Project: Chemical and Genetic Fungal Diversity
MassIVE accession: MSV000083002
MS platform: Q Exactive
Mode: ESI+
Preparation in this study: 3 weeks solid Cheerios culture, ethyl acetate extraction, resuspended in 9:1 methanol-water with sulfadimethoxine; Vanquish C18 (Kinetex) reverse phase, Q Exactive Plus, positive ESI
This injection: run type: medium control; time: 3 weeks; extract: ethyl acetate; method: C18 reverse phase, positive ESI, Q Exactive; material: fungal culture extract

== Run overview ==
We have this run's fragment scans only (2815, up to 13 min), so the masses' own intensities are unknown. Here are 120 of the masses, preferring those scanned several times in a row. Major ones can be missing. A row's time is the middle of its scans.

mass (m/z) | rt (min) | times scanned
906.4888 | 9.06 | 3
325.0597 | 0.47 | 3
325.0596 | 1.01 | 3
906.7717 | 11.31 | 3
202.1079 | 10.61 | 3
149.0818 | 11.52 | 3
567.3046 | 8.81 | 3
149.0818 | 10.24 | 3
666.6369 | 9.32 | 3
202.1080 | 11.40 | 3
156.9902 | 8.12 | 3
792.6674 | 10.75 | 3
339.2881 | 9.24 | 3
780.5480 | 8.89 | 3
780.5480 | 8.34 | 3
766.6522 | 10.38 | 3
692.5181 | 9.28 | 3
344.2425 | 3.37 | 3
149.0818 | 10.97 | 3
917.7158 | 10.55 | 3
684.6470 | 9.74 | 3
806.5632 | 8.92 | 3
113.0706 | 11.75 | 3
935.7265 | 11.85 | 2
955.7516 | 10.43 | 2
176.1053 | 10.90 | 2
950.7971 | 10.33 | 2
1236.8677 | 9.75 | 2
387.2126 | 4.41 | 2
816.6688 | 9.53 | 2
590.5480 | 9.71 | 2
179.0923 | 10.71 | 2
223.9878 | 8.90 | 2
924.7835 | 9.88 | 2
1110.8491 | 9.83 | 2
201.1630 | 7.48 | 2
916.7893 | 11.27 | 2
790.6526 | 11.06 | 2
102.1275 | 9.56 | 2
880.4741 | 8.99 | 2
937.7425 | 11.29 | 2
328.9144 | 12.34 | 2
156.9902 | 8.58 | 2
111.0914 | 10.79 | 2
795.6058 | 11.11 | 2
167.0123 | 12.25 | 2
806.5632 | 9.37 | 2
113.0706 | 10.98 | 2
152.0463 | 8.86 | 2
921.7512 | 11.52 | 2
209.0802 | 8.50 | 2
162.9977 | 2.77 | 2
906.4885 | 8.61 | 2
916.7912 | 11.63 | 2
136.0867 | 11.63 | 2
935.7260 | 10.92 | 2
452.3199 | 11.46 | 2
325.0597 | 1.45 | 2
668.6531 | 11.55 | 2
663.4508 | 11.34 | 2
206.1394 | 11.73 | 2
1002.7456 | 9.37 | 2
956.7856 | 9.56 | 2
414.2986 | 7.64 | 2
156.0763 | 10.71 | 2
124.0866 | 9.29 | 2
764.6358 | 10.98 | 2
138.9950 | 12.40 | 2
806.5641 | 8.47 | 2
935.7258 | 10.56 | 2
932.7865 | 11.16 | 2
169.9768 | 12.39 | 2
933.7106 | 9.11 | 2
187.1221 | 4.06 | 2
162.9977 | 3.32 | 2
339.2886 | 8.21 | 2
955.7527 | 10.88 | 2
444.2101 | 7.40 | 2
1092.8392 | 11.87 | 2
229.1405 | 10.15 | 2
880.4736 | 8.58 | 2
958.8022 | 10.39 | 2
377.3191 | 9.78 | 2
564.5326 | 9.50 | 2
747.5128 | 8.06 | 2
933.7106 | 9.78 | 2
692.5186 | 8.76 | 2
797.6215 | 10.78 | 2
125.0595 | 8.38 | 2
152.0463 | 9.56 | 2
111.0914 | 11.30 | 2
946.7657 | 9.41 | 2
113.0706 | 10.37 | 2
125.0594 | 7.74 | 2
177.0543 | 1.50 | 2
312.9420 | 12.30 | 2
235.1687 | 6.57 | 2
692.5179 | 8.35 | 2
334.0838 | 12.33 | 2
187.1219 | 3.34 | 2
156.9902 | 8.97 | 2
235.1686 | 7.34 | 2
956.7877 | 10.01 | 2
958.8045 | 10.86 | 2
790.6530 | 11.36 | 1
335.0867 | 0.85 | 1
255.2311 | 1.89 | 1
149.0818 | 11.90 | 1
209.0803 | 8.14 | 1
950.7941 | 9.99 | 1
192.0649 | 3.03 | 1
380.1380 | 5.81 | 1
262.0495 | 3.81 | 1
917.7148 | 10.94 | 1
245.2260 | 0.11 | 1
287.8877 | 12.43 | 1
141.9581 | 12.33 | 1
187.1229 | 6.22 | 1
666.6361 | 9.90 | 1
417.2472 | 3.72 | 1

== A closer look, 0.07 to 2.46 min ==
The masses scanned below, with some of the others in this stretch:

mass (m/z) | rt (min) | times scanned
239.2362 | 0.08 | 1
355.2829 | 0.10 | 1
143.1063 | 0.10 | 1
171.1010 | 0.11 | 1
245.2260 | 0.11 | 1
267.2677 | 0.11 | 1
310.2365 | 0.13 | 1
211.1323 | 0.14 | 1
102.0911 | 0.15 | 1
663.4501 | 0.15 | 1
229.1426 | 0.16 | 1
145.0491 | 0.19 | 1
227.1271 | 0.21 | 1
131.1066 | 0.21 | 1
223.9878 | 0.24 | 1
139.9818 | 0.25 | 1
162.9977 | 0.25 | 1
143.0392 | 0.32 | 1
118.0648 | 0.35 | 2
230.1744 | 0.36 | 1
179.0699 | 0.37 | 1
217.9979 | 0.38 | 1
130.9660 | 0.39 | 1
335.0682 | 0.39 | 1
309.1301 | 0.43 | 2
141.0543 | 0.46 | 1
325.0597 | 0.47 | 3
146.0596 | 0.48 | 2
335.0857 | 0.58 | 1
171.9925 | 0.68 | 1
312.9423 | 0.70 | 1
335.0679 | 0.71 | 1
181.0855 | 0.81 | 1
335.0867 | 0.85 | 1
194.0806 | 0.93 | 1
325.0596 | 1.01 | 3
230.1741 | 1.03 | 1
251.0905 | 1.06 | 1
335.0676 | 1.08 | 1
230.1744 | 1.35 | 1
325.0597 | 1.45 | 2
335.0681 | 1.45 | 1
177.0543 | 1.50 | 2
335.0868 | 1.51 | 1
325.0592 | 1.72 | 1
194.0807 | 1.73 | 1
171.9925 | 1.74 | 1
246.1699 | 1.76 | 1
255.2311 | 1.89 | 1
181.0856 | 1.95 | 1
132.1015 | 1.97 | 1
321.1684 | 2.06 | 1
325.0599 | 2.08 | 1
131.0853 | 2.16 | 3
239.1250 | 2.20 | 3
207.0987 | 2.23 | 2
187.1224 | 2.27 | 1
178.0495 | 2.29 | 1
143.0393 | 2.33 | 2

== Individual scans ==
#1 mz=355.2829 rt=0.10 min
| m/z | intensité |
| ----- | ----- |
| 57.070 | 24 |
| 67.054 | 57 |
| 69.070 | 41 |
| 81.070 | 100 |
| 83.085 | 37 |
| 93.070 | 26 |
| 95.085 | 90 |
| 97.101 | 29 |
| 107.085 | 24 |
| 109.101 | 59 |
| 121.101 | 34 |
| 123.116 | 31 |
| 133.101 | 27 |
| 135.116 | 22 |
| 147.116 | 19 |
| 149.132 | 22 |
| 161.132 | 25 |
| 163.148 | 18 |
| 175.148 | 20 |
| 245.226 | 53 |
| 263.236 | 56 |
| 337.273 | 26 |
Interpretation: Likely formula C21H38O4 ([M+H]+, ion C21H39O4+). (p = 0.97).
Fragment ions:
- 337.273 = C21H37O3+ (loss of H2O)
- 263.236 = C18H31O+ (loss of C3H8O3)
- 245.226 = C18H29+
- 175.148 = C13H19+
- 163.148 = C12H19+ (loss of C9H20O4)
- 161.132 = C12H17+
- 149.132 = C11H17+
- 147.116 = C11H15+
- 135.116 = C10H15+
- 133.101 = C10H13+
- 123.116 = C9H15+
- 109.101 = C8H13+
- 107.085 = C8H11+
- 97.101 = C7H13+
- 95.085 = C7H11+
- 93.070 = C7H9+
- 83.085 = C6H11+
- 81.070 = C6H9+
- 69.070 = C5H9+
- 67.054 = C5H7+
- 57.070 = C4H9+

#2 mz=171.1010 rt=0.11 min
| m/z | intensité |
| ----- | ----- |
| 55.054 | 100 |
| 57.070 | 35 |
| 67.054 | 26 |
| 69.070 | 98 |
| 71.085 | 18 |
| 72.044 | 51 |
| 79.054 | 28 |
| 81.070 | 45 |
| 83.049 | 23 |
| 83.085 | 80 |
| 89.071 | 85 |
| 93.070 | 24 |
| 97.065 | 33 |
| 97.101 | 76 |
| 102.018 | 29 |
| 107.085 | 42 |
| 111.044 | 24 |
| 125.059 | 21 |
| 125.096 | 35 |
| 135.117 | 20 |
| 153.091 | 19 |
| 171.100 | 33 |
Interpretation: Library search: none. No formula scored well. Losses from the precursor: CH2O2 to 125.096, C2H6O to 125.059, CH2O2 + H2O to 107.085, C2H2O3 to 97.101. Fragments with one fitting formula: 125.096 C8H13O+, 125.059 C7H9O2+, 111.044 C6H7O2+, 107.085 C8H11+, 97.101 C7H13+, 97.065 C6H9O+, 93.070 C7H9+, 83.085 C6H11+, 83.049 C5H7O+, 81.070 C6H9+, 79.054 C6H7+, 71.085 C5H11+, 69.070 C5H9+, 67.054 C5H7+, 57.070 C4H9+, 55.054 C4H7+.

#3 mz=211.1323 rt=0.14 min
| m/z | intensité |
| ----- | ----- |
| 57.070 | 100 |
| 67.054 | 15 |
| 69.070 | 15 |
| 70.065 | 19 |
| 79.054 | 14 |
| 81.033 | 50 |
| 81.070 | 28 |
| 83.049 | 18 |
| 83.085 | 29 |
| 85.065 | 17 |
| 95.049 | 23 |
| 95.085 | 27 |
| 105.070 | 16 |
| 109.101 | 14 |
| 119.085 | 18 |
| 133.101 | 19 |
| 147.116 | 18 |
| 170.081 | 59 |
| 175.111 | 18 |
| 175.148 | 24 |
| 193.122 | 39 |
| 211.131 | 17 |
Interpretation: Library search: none. No formula scored well. Losses from the precursor: H2O to 193.122, 2 H2O to 175.111, CH2O2 + H2O to 147.116. Fragments with one fitting formula: 147.116 C11H15+, 133.101 C10H13+, 119.085 C9H11+, 109.101 C8H13+, 105.070 C8H9+, 95.085 C7H11+, 95.049 C6H7O+, 85.065 C5H9O+, 83.085 C6H11+, 83.049 C5H7O+, 81.070 C6H9+, 81.033 C5H5O+, 79.054 C6H7+, 69.070 C5H9+, 67.054 C5H7+, 57.070 C4H9+.

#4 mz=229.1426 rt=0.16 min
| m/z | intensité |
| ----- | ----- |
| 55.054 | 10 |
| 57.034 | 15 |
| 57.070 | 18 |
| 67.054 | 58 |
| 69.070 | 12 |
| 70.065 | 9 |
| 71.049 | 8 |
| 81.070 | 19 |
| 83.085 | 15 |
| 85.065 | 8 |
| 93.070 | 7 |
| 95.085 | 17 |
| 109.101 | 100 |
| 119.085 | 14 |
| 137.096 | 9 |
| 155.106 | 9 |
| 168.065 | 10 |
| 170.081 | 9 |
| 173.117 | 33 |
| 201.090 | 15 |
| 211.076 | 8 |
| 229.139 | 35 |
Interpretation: Likely formula C12H20O4 ([M+H]+, ion C12H21O4+). A better scan would help confirm this. (p = 0.89).
Fragment ions:
- 173.117 = C9H17O3+ (loss of C3H4O)
- 155.106 = C9H15O2+ (loss of C3H6O2)
- 137.096 = C9H13O+ (loss of C3H8O3)
- 119.085 = C9H11+
- 109.101 = C8H13+ (loss of C4H8O4)
- 95.085 = C7H11+ (loss of C5H10O4)
- 93.070 = C7H9+ (loss of C5H12O4)
- 85.065 = C5H9O+ (loss of C7H12O3)
- 83.085 = C6H11+ (loss of C6H10O4)
- 81.070 = C6H9+ (loss of C6H12O4)
- 71.049 = C4H7O+ (loss of C8H14O3)
- 69.070 = C5H9+ (loss of C7H12O4)
- 67.054 = C5H7+ (loss of C7H14O4)
- 57.070 = C4H9+ (loss of C8H12O4)
- 57.034 = C3H5O+ (loss of C9H16O3)
- 55.054 = C4H7+ (loss of C8H14O4)

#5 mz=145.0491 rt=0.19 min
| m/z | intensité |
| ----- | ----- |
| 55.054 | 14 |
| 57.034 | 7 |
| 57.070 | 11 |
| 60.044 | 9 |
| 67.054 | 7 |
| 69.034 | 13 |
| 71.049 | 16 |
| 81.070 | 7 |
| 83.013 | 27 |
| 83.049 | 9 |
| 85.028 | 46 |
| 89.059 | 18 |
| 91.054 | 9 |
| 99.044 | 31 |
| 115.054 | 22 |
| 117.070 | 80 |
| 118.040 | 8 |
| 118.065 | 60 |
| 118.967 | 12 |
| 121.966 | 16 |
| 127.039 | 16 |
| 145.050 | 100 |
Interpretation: Ion formula C6H9O4+; adduct and structure open.

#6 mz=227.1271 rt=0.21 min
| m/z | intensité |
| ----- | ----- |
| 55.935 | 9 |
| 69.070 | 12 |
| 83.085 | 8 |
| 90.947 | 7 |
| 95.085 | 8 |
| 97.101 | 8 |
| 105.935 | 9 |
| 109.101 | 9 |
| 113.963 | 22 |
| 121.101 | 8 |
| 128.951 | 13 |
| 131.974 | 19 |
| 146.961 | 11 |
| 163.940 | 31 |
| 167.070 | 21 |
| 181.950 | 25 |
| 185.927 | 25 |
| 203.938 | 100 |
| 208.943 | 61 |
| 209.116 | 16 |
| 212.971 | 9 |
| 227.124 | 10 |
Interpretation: Ion formula C12H19O4+; adduct and structure open. A better scan would help confirm this. Much of the strong signal is not assigned to this ion.

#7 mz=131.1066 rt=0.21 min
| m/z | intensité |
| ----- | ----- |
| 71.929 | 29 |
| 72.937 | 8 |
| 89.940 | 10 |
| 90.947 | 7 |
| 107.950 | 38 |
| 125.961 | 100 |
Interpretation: Tentative composition C7H15O2+. Much of the strong signal is not assigned to this ion.

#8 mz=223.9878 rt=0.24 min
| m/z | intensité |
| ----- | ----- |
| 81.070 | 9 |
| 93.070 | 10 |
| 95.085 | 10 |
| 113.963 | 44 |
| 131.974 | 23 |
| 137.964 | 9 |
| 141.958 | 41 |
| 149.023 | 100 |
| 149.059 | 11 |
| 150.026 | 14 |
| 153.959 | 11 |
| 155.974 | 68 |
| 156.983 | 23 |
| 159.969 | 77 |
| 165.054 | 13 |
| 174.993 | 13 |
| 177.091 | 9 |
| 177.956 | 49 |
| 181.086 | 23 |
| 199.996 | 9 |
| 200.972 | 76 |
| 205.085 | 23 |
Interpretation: Reads as inorganic or metal-containing ion. (p = 0.80)

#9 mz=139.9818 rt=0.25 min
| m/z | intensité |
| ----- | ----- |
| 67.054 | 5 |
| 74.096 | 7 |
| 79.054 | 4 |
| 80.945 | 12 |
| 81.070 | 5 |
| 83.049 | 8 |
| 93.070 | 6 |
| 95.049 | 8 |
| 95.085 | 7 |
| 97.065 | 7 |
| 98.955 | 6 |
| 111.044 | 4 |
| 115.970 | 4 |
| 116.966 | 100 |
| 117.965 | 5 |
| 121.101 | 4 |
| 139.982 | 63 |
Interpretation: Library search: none. No formula scored well.

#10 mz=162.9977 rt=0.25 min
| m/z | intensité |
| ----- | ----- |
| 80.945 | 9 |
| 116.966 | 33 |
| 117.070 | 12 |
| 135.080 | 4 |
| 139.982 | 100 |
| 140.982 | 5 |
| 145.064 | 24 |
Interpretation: Reads as inorganic or metal-containing ion. A better scan would help confirm this. (p = 0.78)

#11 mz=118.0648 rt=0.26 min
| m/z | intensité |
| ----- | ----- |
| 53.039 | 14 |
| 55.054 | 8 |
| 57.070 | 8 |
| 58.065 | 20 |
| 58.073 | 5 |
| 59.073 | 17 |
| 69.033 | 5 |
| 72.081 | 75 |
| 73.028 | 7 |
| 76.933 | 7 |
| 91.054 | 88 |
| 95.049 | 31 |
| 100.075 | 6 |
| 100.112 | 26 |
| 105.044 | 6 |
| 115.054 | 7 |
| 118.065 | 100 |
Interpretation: Tentative composition C8H8N+.

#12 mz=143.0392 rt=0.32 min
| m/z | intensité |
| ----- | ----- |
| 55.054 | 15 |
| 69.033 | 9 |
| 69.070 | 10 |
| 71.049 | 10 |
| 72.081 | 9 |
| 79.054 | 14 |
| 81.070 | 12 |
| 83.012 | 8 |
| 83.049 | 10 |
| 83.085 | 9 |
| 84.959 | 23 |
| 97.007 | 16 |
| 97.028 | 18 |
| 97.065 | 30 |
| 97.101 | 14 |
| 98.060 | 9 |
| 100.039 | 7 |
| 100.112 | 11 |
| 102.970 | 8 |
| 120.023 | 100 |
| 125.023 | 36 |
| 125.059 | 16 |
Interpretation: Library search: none. No formula scored well. Fragments with one fitting formula: 98.060 C5H8NO+, 97.065 C6H9O+, 83.049 C5H7O+, 81.070 C6H9+, 79.054 C6H7+, 71.049 C4H7O+, 69.070 C5H9+, 69.033 C4H5O+, 55.054 C4H7+.

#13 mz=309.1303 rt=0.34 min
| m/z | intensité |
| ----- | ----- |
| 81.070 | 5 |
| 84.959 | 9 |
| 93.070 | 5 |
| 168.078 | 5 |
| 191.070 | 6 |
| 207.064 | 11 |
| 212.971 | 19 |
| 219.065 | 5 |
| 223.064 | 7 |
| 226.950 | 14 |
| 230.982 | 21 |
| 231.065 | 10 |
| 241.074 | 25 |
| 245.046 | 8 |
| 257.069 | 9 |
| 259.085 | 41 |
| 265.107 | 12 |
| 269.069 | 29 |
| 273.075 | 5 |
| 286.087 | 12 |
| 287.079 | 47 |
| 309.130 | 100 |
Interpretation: Tentative composition C12H17N6O4+. A better scan would help confirm this.

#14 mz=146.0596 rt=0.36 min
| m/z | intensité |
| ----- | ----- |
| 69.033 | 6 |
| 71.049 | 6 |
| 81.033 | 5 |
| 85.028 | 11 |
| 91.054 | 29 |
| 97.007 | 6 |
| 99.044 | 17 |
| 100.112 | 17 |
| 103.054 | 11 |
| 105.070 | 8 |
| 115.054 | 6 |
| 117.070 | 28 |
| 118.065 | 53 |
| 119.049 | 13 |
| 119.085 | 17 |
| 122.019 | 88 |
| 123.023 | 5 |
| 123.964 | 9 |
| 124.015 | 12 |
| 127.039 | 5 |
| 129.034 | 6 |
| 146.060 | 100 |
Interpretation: Tentative composition C9H8NO+.

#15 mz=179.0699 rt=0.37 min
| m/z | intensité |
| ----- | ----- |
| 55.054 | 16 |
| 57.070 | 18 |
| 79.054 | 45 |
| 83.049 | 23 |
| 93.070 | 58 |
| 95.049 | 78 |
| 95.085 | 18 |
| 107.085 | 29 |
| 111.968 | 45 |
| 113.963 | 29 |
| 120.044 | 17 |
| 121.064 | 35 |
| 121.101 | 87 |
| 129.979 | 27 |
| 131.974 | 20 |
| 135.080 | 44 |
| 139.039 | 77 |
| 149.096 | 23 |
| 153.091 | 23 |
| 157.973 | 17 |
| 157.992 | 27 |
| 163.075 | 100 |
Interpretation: Ion formula C10H11O3+; adduct and structure open. (p = 0.98).
Fragment ions:
- 139.039 = C7H7O3+ (loss of C3H4)
- 135.080 = C9H11O+ (loss of CO2)
- 121.064 = C8H9O+ (loss of C2H2O2)
- 107.085 = C8H11+ (loss of C2O3)
- 95.085 = C7H11+ (loss of C3O3)
- 95.049 = C6H7O+ (loss of C4H4O2)
- 93.070 = C7H9+ (loss of C3H2O3)
- 83.049 = C5H7O+ (loss of C5H4O2)
- 79.054 = C6H7+ (loss of C4H4O3)
- 55.054 = C4H7+ (loss of C6H4O3)

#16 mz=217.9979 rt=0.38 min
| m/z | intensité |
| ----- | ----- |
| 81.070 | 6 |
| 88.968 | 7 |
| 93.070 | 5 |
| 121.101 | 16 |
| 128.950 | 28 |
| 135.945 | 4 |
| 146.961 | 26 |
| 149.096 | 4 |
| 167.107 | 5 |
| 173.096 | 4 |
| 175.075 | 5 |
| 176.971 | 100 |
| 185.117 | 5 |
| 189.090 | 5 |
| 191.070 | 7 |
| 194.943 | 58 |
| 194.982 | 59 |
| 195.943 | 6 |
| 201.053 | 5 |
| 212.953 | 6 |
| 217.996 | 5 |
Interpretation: Reads as iron adduct ion (FeC5H10N2O4+). (p = 0.85)

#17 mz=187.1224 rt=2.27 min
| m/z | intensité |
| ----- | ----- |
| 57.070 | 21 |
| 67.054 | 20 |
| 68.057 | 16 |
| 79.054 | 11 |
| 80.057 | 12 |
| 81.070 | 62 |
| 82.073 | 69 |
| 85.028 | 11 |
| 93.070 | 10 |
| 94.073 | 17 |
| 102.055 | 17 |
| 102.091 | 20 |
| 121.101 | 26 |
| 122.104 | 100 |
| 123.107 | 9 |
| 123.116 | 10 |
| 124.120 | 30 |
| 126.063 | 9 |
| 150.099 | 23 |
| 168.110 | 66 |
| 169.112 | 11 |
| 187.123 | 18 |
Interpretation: Tentative composition C12H15N2+. Another ion of the same compound would help confirm this. Much of the strong signal is not assigned to this ion.

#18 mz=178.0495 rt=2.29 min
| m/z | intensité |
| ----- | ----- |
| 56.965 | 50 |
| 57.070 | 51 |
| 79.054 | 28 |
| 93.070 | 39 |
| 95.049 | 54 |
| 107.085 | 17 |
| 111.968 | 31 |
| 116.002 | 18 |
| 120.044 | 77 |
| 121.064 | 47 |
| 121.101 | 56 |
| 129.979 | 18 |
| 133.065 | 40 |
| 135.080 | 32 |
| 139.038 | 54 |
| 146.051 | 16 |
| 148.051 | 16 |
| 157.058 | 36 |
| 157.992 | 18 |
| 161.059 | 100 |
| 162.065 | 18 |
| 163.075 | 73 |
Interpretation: Tentative composition C9H8NO3+. Much of the strong signal is not assigned to this ion.

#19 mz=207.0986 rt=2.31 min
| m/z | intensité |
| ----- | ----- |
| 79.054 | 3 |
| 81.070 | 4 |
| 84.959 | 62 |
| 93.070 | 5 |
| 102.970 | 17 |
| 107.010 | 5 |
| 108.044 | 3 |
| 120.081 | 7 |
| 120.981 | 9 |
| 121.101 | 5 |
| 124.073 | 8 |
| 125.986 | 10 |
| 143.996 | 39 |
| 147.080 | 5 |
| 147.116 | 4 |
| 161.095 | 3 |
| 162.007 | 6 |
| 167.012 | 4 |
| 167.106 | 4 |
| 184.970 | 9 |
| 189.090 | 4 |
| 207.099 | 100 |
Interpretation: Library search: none. No formula scored well. Fragments with one fitting formula: 93.070 C7H9+, 81.070 C6H9+, 79.054 C6H7+.

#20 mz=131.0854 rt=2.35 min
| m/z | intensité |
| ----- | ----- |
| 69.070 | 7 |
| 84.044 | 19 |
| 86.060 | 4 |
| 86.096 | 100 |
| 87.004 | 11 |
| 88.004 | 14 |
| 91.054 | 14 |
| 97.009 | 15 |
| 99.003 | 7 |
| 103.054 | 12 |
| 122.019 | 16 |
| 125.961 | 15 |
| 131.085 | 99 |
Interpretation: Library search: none. No formula scored well. Losses from the precursor: C2H4 to 103.054. Fragments with one fitting formula: 103.054 C8H7+, 91.054 C7H7+.

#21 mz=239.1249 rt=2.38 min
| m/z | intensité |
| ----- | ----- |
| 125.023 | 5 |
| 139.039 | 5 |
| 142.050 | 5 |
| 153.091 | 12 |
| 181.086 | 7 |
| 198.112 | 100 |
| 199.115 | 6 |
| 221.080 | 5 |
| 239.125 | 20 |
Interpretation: Tentative composition C11H20NaO4+. Another ion of the same compound would help confirm this. Much of the strong signal is not assigned to this ion.

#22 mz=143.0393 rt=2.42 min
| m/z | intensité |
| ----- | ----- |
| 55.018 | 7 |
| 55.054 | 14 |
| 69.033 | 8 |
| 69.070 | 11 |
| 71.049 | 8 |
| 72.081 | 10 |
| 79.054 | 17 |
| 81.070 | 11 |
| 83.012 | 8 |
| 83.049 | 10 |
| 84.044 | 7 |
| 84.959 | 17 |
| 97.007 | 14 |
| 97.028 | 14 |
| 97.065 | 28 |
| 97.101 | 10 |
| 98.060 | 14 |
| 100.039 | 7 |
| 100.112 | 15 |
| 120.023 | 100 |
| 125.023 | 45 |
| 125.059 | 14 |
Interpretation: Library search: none. No formula scored well. Fragments with one fitting formula: 98.060 C5H8NO+, 97.065 C6H9O+, 84.044 C4H6NO+, 83.049 C5H7O+, 81.070 C6H9+, 79.054 C6H7+, 71.049 C4H7O+, 69.070 C5H9+, 69.033 C4H5O+.

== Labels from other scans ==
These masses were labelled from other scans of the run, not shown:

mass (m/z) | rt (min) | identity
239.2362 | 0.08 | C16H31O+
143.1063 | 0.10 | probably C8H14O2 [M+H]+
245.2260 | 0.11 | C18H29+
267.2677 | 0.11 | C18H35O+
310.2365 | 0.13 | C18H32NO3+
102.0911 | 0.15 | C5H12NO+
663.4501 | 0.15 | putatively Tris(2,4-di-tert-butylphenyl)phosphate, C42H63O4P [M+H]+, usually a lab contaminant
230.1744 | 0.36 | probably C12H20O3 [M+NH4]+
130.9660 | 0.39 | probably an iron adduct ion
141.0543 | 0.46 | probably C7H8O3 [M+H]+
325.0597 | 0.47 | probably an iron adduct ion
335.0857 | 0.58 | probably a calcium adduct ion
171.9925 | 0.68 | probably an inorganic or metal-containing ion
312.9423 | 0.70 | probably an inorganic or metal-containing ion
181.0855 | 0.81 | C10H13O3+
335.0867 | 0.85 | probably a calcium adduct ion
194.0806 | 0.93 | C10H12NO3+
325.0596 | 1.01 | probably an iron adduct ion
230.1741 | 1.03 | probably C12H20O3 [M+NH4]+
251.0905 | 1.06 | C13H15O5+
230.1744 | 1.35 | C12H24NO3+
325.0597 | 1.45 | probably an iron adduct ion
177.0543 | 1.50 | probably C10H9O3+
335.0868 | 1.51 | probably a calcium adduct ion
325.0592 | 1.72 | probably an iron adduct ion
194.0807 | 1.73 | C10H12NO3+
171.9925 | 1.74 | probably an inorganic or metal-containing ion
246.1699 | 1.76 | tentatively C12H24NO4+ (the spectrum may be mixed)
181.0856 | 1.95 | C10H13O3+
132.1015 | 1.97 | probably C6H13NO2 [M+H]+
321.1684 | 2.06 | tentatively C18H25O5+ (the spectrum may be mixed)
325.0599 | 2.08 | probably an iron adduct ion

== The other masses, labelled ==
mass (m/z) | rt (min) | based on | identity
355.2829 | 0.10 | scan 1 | probably C21H38O4 [M+H]+
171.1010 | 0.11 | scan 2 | unassigned
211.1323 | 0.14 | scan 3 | unassigned
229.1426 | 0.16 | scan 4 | probably C12H20O4 [M+H]+
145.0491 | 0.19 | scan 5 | probably C6H9O4+
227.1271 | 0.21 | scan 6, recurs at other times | probably C12H19O4+ (the spectrum may be mixed) (perhaps background, or a peak's tail)
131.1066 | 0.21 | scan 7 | tentatively C7H15O2+ (the spectrum may be mixed)
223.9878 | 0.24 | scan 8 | probably an inorganic or metal-containing ion
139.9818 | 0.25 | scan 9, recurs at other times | unassigned (perhaps background, or a peak's tail)
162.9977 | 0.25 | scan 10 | probably an inorganic or metal-containing ion
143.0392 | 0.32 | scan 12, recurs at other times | unassigned (perhaps background, or a peak's tail)
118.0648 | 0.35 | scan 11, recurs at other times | tentatively C8H8N+ (perhaps background, or a peak's tail)
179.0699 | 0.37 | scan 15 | C10H11O3+
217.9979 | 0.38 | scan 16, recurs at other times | probably an iron adduct ion (perhaps background, or a peak's tail)
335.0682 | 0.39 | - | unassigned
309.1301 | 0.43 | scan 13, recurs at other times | tentatively C12H17N6O4+ (perhaps background, or a peak's tail)
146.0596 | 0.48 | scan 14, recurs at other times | tentatively C9H8NO+ (perhaps background, or a peak's tail)
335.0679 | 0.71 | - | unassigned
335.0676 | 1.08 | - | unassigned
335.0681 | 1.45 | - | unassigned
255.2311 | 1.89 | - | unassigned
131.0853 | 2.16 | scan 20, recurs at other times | unassigned (perhaps background, or a peak's tail)
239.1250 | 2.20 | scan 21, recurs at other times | tentatively C11H20NaO4+ (the spectrum may be mixed) (perhaps background, or a peak's tail)
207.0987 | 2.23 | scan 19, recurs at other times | unassigned (perhaps background, or a peak's tail)
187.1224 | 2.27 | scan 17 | tentatively C12H15N2+ (the spectrum may be mixed)
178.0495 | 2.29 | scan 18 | tentatively C9H8NO3+ (the spectrum may be mixed)
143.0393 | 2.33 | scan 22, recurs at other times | unassigned (perhaps background, or a peak's tail)